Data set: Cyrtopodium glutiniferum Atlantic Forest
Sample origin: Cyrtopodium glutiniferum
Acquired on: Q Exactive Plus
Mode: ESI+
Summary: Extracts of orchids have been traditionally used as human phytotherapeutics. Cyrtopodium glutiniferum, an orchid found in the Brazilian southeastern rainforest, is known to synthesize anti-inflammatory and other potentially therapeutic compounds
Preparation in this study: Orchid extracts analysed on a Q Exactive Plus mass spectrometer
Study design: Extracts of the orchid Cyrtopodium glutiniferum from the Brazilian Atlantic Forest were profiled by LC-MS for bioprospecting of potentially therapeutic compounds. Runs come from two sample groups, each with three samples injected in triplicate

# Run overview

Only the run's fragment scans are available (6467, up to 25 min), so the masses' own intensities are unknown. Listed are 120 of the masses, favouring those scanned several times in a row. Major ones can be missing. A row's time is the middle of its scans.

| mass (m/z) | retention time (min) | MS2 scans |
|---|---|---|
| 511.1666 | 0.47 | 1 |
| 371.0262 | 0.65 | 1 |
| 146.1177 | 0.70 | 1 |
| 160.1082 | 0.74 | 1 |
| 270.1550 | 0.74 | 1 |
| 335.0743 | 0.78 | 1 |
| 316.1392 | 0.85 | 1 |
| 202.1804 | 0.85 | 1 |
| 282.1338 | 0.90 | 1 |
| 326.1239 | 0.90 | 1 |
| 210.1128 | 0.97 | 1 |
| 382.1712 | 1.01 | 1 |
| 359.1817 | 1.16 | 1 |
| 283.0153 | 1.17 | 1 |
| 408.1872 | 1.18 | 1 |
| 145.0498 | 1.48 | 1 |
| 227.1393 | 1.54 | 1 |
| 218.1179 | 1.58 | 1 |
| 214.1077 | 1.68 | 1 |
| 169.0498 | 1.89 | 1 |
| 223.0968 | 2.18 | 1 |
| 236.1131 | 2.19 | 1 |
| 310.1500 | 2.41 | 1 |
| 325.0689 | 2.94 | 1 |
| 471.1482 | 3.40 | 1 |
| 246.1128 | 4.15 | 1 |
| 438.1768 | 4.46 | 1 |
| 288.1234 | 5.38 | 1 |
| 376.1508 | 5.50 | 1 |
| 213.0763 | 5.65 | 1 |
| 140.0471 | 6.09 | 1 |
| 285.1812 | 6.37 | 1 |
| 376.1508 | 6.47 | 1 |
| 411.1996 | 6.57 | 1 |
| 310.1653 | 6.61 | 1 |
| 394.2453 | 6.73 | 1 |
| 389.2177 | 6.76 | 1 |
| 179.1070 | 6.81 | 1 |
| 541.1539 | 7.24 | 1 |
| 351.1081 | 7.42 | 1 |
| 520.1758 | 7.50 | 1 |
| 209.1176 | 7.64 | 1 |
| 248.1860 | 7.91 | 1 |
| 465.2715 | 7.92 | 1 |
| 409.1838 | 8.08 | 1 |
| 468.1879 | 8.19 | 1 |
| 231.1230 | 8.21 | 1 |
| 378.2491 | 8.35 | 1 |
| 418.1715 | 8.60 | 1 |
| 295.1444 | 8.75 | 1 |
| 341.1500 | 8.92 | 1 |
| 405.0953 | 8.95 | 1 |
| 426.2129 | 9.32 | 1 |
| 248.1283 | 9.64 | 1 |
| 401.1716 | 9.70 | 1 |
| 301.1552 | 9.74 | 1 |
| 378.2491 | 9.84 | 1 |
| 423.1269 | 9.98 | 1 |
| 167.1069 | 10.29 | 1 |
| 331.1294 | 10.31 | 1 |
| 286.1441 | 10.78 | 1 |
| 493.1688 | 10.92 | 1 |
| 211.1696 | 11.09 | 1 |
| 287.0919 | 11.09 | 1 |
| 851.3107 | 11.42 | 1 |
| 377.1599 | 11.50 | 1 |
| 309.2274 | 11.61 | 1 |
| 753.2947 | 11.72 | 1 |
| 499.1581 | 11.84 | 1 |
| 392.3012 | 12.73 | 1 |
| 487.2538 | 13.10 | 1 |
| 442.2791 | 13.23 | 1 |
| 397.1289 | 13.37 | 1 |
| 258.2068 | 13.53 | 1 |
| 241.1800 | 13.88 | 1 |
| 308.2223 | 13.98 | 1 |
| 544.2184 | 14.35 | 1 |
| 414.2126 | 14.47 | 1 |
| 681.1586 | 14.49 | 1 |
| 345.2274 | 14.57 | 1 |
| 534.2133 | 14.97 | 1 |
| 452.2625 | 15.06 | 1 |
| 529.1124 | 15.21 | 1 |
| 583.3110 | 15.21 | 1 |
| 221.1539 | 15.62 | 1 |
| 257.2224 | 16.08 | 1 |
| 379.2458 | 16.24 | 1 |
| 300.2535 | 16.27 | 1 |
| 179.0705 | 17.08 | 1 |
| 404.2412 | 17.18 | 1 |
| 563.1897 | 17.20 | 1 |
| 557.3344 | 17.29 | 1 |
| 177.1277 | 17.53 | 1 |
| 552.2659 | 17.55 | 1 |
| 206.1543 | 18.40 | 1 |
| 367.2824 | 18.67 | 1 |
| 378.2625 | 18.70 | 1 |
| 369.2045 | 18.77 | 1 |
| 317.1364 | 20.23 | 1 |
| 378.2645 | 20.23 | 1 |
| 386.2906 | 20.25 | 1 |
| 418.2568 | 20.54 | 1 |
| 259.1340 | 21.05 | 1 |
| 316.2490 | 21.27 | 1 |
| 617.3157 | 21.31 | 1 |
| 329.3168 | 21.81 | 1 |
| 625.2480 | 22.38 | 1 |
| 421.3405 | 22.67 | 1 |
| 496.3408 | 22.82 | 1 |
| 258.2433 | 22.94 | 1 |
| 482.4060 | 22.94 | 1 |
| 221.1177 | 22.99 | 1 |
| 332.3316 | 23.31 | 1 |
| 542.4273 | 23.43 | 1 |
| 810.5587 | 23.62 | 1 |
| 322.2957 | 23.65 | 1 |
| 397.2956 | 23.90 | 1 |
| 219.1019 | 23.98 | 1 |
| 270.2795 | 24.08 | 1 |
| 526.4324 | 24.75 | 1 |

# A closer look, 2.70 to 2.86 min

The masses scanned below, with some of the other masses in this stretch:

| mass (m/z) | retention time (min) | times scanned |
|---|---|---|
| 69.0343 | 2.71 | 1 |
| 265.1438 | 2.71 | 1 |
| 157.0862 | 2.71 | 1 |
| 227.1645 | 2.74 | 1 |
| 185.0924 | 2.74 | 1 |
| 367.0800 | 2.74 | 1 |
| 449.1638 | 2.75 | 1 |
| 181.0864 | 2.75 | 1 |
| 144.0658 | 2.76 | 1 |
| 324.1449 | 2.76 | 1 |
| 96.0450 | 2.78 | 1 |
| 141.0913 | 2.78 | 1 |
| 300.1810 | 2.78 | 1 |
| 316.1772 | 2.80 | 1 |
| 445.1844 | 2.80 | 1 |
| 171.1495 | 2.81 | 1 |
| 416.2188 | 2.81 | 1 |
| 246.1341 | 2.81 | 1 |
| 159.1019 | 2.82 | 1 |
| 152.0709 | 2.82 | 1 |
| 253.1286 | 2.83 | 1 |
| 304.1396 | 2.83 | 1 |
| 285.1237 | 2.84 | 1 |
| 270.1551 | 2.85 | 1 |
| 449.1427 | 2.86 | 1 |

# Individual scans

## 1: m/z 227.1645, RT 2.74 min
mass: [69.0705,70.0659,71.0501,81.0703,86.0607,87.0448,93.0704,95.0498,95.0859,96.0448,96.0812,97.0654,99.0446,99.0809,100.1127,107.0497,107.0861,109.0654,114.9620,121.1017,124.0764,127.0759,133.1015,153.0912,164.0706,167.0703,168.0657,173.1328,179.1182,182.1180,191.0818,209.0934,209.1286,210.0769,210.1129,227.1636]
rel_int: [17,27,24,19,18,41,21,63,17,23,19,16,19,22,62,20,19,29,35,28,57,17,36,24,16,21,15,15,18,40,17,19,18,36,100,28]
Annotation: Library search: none. No formula scored well. Losses from the precursor: 3 H2O to 173.1328. Low-mass fragments fit 127.0759 C7H11O2+, 121.1017 C9H13+, 109.0654 C7H9O+, 107.0861 C8H11+, 99.0809 C6H11O+, 99.0446 C5H7O2+, 97.0654 C6H9O+, 95.0859 C7H11+, 95.0498 C6H7O+, 93.0704 C7H9+, 87.0448 C4H7O2+, 81.0703 C6H9+, 69.0705 C5H9+.

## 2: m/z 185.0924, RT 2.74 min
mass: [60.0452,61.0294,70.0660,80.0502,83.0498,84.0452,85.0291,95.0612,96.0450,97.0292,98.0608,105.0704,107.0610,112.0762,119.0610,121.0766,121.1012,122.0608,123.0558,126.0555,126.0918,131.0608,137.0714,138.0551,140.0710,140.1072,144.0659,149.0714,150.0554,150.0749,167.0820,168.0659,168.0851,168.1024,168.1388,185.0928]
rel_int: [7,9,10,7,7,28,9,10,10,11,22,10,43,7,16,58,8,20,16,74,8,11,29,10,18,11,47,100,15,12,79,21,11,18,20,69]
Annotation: Ion formula C8H13N2O3+; adduct and structure open.
Fragment ions: m/z 60.0452 C2H6NO+ | m/z 61.0294 C2H5O2+ | m/z 70.0660 C4H8N+ | m/z 80.0502 C5H6N+ | m/z 83.0498 C5H7O+ | m/z 84.0452 C4H6NO+ | m/z 85.0291 C4H5O2+ | m/z 95.0612 C5H7N2+ | m/z 96.0450 C5H6NO+ | m/z 97.0292 C5H5O2+ | m/z 98.0608 C5H8NO+ | m/z 107.0610 C6H7N2+ | m/z 112.0762 C6H10NO+ | m/z 119.0610 C7H7N2+ | m/z 121.0766 C7H9N2+ | m/z 122.0608 C7H8NO+ | m/z 123.0558 C6H7N2O+ | m/z 126.0555 C6H8NO2+ | m/z 126.0918 C7H12NO+ | m/z 131.0608 C8H7N2+ | m/z 137.0714 C7H9N2O+ | m/z 138.0551 C7H8NO2+ | m/z 140.0710 C7H10NO2+ | m/z 144.0659 C6H10NO3+ | m/z 149.0714 C8H9N2O+ | m/z 150.0554 C8H8NO2+ | m/z 167.0820 C8H11N2O2+ | m/z 168.0659 C8H10NO3+ | m/z 185.0928 C8H13N2O3+ precursor

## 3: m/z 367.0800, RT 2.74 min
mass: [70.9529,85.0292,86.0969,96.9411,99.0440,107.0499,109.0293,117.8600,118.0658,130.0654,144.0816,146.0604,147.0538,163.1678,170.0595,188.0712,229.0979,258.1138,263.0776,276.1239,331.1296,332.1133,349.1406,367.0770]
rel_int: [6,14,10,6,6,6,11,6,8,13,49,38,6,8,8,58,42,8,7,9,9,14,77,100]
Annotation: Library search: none. No formula scored well. Low-mass fragments fit 146.0604 C9H8NO+, 144.0816 C10H10N+, 130.0654 C9H8N+, 118.0658 C8H8N+, 109.0293 C6H5O2+, 107.0499 C7H7O+, 86.0969 C5H12N+, 85.0292 C4H5O2+. Possible markers: 130.0654 (indole methylene).

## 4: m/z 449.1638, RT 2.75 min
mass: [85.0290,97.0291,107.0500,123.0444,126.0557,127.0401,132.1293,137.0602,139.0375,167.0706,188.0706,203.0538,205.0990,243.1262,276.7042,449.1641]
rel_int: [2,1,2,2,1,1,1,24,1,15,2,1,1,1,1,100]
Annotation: Ion C17H30NaO12+, likely [M+Na]+ of C17H30O12; structure open. Another ion of the same compound would help confirm this.
Fragment ions: m/z 85.0290 C4H5O2+ | m/z 97.0291 C5H5O2+ | m/z 107.0500 C7H7O+ | m/z 123.0444 C7H7O2+ | m/z 127.0401 C6H7O3+ | m/z 137.0602 C8H9O2+ | m/z 139.0375 C5H8NaO3+ | m/z 167.0706 C9H11O3+ | m/z 203.0538 C6H12NaO6+ | m/z 449.1641 C17H30NaO12+ precursor

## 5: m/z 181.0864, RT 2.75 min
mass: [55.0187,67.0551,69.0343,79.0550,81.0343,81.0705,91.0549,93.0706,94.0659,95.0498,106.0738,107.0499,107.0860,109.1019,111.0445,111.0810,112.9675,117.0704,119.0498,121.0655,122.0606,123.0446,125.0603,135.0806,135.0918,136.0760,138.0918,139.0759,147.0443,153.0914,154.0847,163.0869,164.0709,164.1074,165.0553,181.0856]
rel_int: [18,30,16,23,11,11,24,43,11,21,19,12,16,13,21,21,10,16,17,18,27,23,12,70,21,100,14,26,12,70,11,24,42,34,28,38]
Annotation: Ion formula C10H13O3+; adduct and structure open.
Fragment ions: m/z 55.0187 C3H3O+ | m/z 67.0551 C5H7+ | m/z 69.0343 C4H5O+ | m/z 79.0550 C6H7+ | m/z 81.0343 C5H5O+ | m/z 81.0705 C6H9+ | m/z 91.0549 C7H7+ | m/z 93.0706 C7H9+ | m/z 95.0498 C6H7O+ | m/z 107.0499 C7H7O+ | m/z 107.0860 C8H11+ | m/z 109.1019 C8H13+ | m/z 111.0445 C6H7O2+ | m/z 111.0810 C7H11O+ | m/z 117.0704 C9H9+ | m/z 119.0498 C8H7O+ | m/z 121.0655 C8H9O+ | m/z 123.0446 C7H7O2+ | m/z 125.0603 C7H9O2+ | m/z 135.0806 C9H11O+ | m/z 139.0759 C8H11O2+ | m/z 147.0443 C9H7O2+ | m/z 153.0914 C9H13O2+ | m/z 165.0553 C9H9O3+ | m/z 181.0856 C10H13O3+ precursor

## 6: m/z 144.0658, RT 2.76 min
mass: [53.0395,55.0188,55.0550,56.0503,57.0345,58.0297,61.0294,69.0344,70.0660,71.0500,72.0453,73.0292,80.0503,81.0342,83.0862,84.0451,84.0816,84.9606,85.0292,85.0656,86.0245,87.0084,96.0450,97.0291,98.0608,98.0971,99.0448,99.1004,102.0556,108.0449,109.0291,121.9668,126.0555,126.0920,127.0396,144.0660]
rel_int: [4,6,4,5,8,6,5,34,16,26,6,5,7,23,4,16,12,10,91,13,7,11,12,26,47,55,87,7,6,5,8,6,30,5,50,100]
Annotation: Ion formula C6H10NO3+; adduct and structure open.
Fragment ions: m/z 53.0395 C4H5+ | m/z 55.0188 C3H3O+ | m/z 55.0550 C4H7+ | m/z 56.0503 C3H6N+ | m/z 57.0345 C3H5O+ | m/z 58.0297 C2H4NO+ | m/z 61.0294 C2H5O2+ | m/z 69.0344 C4H5O+ | m/z 70.0660 C4H8N+ | m/z 71.0500 C4H7O+ | m/z 72.0453 C3H6NO+ | m/z 73.0292 C3H5O2+ | m/z 80.0503 C5H6N+ | m/z 81.0342 C5H5O+ | m/z 84.0451 C4H6NO+ | m/z 85.0292 C4H5O2+ | m/z 85.0656 C5H9O+ | m/z 86.0245 C3H4NO2+ | m/z 87.0084 C3H3O3+ | m/z 96.0450 C5H6NO+ | m/z 97.0291 C5H5O2+ | m/z 98.0608 C5H8NO+ | m/z 99.0448 C5H7O2+ | m/z 102.0556 C4H8NO2+ | m/z 108.0449 C6H6NO+ | m/z 109.0291 C6H5O2+ | m/z 126.0555 C6H8NO2+ | m/z 127.0396 C6H7O3+ | m/z 144.0660 C6H10NO3+ precursor

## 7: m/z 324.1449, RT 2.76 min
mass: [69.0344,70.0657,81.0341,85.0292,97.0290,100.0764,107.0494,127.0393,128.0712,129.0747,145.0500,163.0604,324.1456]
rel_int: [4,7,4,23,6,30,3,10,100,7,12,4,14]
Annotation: Ion formula C16H22NO6+; adduct and structure open.
Fragment ions: m/z 70.0657 C4H8N+ | m/z 85.0292 C4H5O2+ | m/z 97.0290 C5H5O2+ | m/z 100.0764 C5H10NO+ | m/z 127.0393 C6H7O3+ | m/z 128.0712 C6H10NO2+ | m/z 145.0500 C6H9O4+ | m/z 324.1456 C16H22NO6+ precursor

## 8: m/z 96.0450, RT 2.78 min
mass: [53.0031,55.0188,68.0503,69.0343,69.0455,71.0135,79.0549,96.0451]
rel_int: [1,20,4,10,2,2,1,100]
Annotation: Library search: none. No formula scored well. Losses from the precursor: HCN to 69.0343, CO to 68.0503.

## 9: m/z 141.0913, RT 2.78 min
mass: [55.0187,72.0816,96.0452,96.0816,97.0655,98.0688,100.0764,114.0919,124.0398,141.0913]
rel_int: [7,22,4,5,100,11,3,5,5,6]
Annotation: Ion formula C8H13O2+; adduct and structure open.
Fragment ions: m/z 55.0187 C3H3O+ | m/z 97.0655 C6H9O+ | m/z 141.0913 C8H13O2+ precursor

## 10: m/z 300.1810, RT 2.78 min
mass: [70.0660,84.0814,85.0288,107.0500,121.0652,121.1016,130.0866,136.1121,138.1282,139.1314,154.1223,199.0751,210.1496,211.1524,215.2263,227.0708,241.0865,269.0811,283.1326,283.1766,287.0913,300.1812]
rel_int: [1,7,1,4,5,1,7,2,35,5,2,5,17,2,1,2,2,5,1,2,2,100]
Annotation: Tentative composition C15H26NO5+.
Fragment ions: m/z 70.0660 C4H8N+ | m/z 84.0814 C5H10N+ | m/z 107.0500 C7H7O+ | m/z 121.0652 C8H9O+ | m/z 130.0866 C6H12NO2+ | m/z 136.1121 C9H14N+ | m/z 138.1282 C9H16N+ | m/z 210.1496 C12H20NO2+ | m/z 300.1812 C15H26NO5+ precursor

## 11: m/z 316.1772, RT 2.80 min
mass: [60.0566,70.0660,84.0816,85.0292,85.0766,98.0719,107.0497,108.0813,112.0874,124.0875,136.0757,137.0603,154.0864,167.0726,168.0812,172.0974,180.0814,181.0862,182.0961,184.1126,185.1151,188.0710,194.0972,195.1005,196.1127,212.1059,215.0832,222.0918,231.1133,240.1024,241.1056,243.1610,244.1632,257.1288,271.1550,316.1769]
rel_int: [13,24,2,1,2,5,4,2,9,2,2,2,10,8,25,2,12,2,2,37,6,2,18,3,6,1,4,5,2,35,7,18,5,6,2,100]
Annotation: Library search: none. Candidate ion formulas, none certain: C16H22N5O2+, score 0.42. Low-mass fragments fit 172.0974 C8H14NO3+, 137.0603 C8H9O2+, 112.0874 C5H10N3+, 108.0813 C7H10N+, 107.0497 C7H7O+, 98.0719 C4H8N3+, 85.0766 C4H9N2+.

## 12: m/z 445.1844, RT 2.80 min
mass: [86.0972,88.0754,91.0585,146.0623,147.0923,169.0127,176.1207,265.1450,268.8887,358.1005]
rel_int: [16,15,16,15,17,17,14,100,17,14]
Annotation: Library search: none. No formula scored well. Low-mass fragments fit 147.0923 C9H11N2+, 86.0972 C5H12N+. Possible markers: 86.0972 (leucine or isoleucine immonium).

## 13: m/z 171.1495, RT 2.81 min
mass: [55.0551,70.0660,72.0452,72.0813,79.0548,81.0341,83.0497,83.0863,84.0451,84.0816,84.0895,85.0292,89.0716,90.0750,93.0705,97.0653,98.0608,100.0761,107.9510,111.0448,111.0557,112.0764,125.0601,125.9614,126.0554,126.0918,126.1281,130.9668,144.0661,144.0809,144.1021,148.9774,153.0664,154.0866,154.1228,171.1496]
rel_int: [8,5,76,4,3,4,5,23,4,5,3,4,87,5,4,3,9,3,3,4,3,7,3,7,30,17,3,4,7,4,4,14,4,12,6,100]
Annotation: Ion C9H19N2O+, likely [M+H]+ of C9H18N2O; structure open.
Fragment ions: m/z 55.0551 C4H7+ | m/z 70.0660 C4H8N+ | m/z 72.0452 C3H6NO+ | m/z 72.0813 C4H10N+ | m/z 81.0341 C5H5O+ | m/z 83.0497 C5H7O+ | m/z 83.0863 C6H11+ | m/z 84.0451 C4H6NO+ | m/z 84.0816 C5H10N+ | m/z 89.0716 C3H9N2O+ | m/z 93.0705 C7H9+ | m/z 98.0608 C5H8NO+ | m/z 112.0764 C6H10NO+ | m/z 126.0918 C7H12NO+ | m/z 154.1228 C9H16NO+ | m/z 171.1496 C9H19N2O+ precursor
Structure candidates for C9H18N2O [M+H]+, most likely first: 3-Cyclohexyl-1,1-dimethylurea, CN(C)C(=O)NC1CCCCC1: 0.20 | none of these: 0.80

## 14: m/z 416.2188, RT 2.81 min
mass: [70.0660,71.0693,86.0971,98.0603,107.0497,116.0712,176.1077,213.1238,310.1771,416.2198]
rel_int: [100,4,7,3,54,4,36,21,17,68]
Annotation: Ion C22H30N3O5+, likely [M+H]+ of C22H29N3O5; structure open. Class: Carboxylic acids and derivatives.
Fragment ions: m/z 70.0660 C4H8N+ | m/z 86.0971 C5H12N+ | m/z 107.0497 C7H7O+ | m/z 116.0712 C5H10NO2+ | m/z 176.1077 C11H14NO+ | m/z 213.1238 C10H17N2O3+ | m/z 310.1771 C15H24N3O4+ | m/z 416.2198 C22H30N3O5+ precursor
Structure candidates for C22H29N3O5 [M+H]+, most likely first: O=C(O)C1CCCN1C(=O)C1CCCN1C(=O)C1CCCN1Cc1ccccc1O (in silico): 0.09 | O=C(O)C1CCCN1C(=O)C1CCCN1C(=O)C1CCCN1Cc1ccc(O)cc1 (in silico): 0.03 | none of these: 0.88

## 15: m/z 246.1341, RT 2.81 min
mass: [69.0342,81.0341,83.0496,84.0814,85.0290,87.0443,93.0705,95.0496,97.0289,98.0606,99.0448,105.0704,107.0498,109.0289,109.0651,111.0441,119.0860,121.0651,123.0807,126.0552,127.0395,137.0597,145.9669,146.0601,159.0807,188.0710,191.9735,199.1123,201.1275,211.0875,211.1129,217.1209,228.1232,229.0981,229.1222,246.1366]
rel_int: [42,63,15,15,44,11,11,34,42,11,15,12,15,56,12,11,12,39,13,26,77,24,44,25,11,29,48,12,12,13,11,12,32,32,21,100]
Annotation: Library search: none. No formula scored well. Losses from the precursor: H2O to 228.1232, C6H10O5 to 84.0814. Low-mass fragments fit 127.0395 C6H7O3+, 126.0552 C6H8NO2+, 123.0807 C8H11O+, 109.0651 C7H9O+, 99.0448 C5H7O2+, 98.0606 C5H8NO+, 97.0289 C5H5O2+, 95.0496 C6H7O+, 93.0705 C7H9+, 87.0443 C4H7O2+, 85.0290 C4H5O2+, 84.0814 C5H10N+, 83.0496 C5H7O+, 81.0341 C5H5O+, 69.0342 C4H5O+. Possible markers: 84.0814 (lysine or pipecolate immonium).

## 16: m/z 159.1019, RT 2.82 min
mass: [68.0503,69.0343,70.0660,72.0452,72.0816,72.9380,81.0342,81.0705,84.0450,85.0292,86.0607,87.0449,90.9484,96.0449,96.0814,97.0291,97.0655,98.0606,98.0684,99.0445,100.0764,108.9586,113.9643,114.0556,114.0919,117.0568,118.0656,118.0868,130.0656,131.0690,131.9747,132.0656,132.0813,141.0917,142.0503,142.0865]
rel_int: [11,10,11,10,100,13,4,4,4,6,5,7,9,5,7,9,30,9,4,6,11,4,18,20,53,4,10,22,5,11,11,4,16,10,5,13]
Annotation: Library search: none. No formula scored well. Low-mass fragments fit 141.0917 C8H13O2+, 118.0868 C5H12NO2+, 114.0919 C6H12NO+, 114.0556 C5H8NO2+, 100.0764 C5H10NO+, 99.0445 C5H7O2+, 98.0606 C5H8NO+, 97.0655 C6H9O+, 96.0814 C6H10N+, 87.0449 C4H7O2+, 85.0292 C4H5O2+.

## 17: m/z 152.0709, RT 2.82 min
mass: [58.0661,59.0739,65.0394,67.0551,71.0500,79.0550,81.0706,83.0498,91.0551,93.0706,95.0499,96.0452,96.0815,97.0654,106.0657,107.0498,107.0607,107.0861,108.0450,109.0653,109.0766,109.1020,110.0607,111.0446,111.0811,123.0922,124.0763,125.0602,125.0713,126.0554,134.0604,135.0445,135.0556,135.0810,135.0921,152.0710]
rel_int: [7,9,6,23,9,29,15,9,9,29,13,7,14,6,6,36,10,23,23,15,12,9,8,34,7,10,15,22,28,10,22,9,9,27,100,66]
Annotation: Ion formula C8H10NO2+; adduct and structure open.
Fragment ions: m/z 65.0394 C5H5+ | m/z 67.0551 C5H7+ | m/z 71.0500 C4H7O+ | m/z 79.0550 C6H7+ | m/z 81.0706 C6H9+ | m/z 83.0498 C5H7O+ | m/z 91.0551 C7H7+ | m/z 93.0706 C7H9+ | m/z 95.0499 C6H7O+ | m/z 96.0452 C5H6NO+ | m/z 96.0815 C6H10N+ | m/z 97.0654 C6H9O+ | m/z 106.0657 C7H8N+ | m/z 107.0498 C7H7O+ | m/z 108.0450 C6H6NO+ | m/z 109.0653 C7H9O+ | m/z 110.0607 C6H8NO+ | m/z 111.0446 C6H7O2+ | m/z 124.0763 C7H10NO+ | m/z 125.0602 C7H9O2+ | m/z 126.0554 C6H8NO2+ | m/z 134.0604 C8H8NO+ | m/z 135.0445 C8H7O2+ | m/z 152.0710 C8H10NO2+ precursor

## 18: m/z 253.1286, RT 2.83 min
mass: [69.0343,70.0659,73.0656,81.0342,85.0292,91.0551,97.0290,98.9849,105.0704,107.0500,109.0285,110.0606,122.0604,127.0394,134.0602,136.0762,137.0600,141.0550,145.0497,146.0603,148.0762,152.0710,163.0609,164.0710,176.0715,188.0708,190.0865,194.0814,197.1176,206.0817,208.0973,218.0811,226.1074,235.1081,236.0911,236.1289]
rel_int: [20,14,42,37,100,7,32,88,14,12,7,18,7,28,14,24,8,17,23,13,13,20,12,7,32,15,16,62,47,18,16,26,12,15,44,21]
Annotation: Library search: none. No formula scored well. Losses from the precursor: C6H12O6 to 73.0656. Low-mass fragments fit 163.0609 C6H11O5+, 152.0710 C8H10NO2+, 148.0762 C9H10NO+, 146.0603 C9H8NO+, 136.0762 C8H10NO+, 122.0604 C7H8NO+, 110.0606 C6H8NO+, 73.0656 C4H9O+, 70.0659 C4H8N+. Possible markers: 136.0762 (tyrosine immonium).

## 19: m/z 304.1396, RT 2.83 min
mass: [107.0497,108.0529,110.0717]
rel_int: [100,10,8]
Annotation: Ion C13H22NO7+, likely [M+NH4]+ of C13H18O7; structure open.
Fragment ions: m/z 107.0497 C7H7O+
Structure candidates for C13H18O7 [M+NH4]+, most likely first: Salicin, OCc1ccccc1OC1OC(CO)C(O)C(O)C1O: 0.20 | Gastrodin, OCc1ccc(OC2OC(CO)C(O)C(O)C2O)cc1: 0.06 | 2-hydroxybenzyl beta-d-glucopyranoside, OCC1OC(OCc2ccccc2O)C(O)C(O)C1O: 0.05 | none of these: 0.69

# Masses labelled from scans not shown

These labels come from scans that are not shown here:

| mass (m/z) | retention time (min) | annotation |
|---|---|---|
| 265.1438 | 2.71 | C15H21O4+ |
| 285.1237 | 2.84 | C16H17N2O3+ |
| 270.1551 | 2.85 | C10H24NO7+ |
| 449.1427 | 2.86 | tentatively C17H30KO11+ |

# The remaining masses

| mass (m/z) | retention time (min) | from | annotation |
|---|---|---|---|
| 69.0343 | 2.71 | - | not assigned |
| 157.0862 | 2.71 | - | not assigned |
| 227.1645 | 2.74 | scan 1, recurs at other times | not assigned (perhaps background, or a peak's tail) |
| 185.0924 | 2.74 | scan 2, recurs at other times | C8H13N2O3+ (perhaps background, or a peak's tail) |
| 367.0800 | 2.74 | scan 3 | not assigned |
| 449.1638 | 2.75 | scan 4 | probably C17H30O12 [M+Na]+ |
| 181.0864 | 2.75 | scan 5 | C10H13O3+ |
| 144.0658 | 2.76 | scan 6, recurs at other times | C6H10NO3+ (perhaps background, or a peak's tail) |
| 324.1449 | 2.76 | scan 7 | C16H22NO6+ |
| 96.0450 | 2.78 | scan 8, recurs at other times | not assigned (perhaps background, or a peak's tail) |
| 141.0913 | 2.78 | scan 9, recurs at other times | C8H13O2+ (perhaps background, or a peak's tail) |
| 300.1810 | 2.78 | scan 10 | tentatively C15H26NO5+ |
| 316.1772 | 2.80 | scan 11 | not assigned |
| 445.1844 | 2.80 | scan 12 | not assigned |
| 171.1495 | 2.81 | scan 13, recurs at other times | probably C9H18N2O [M+H]+ (perhaps background, or a peak's tail) |
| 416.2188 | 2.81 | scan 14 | probably C22H29N3O5 [M+H]+ |
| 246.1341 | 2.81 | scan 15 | not assigned |
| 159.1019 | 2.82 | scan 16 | not assigned |
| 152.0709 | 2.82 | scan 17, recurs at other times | C8H10NO2+ (perhaps background, or a peak's tail) |
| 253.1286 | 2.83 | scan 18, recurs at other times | not assigned (perhaps background, or a peak's tail) |
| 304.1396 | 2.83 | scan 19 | probably C13H18O7 [M+NH4]+ |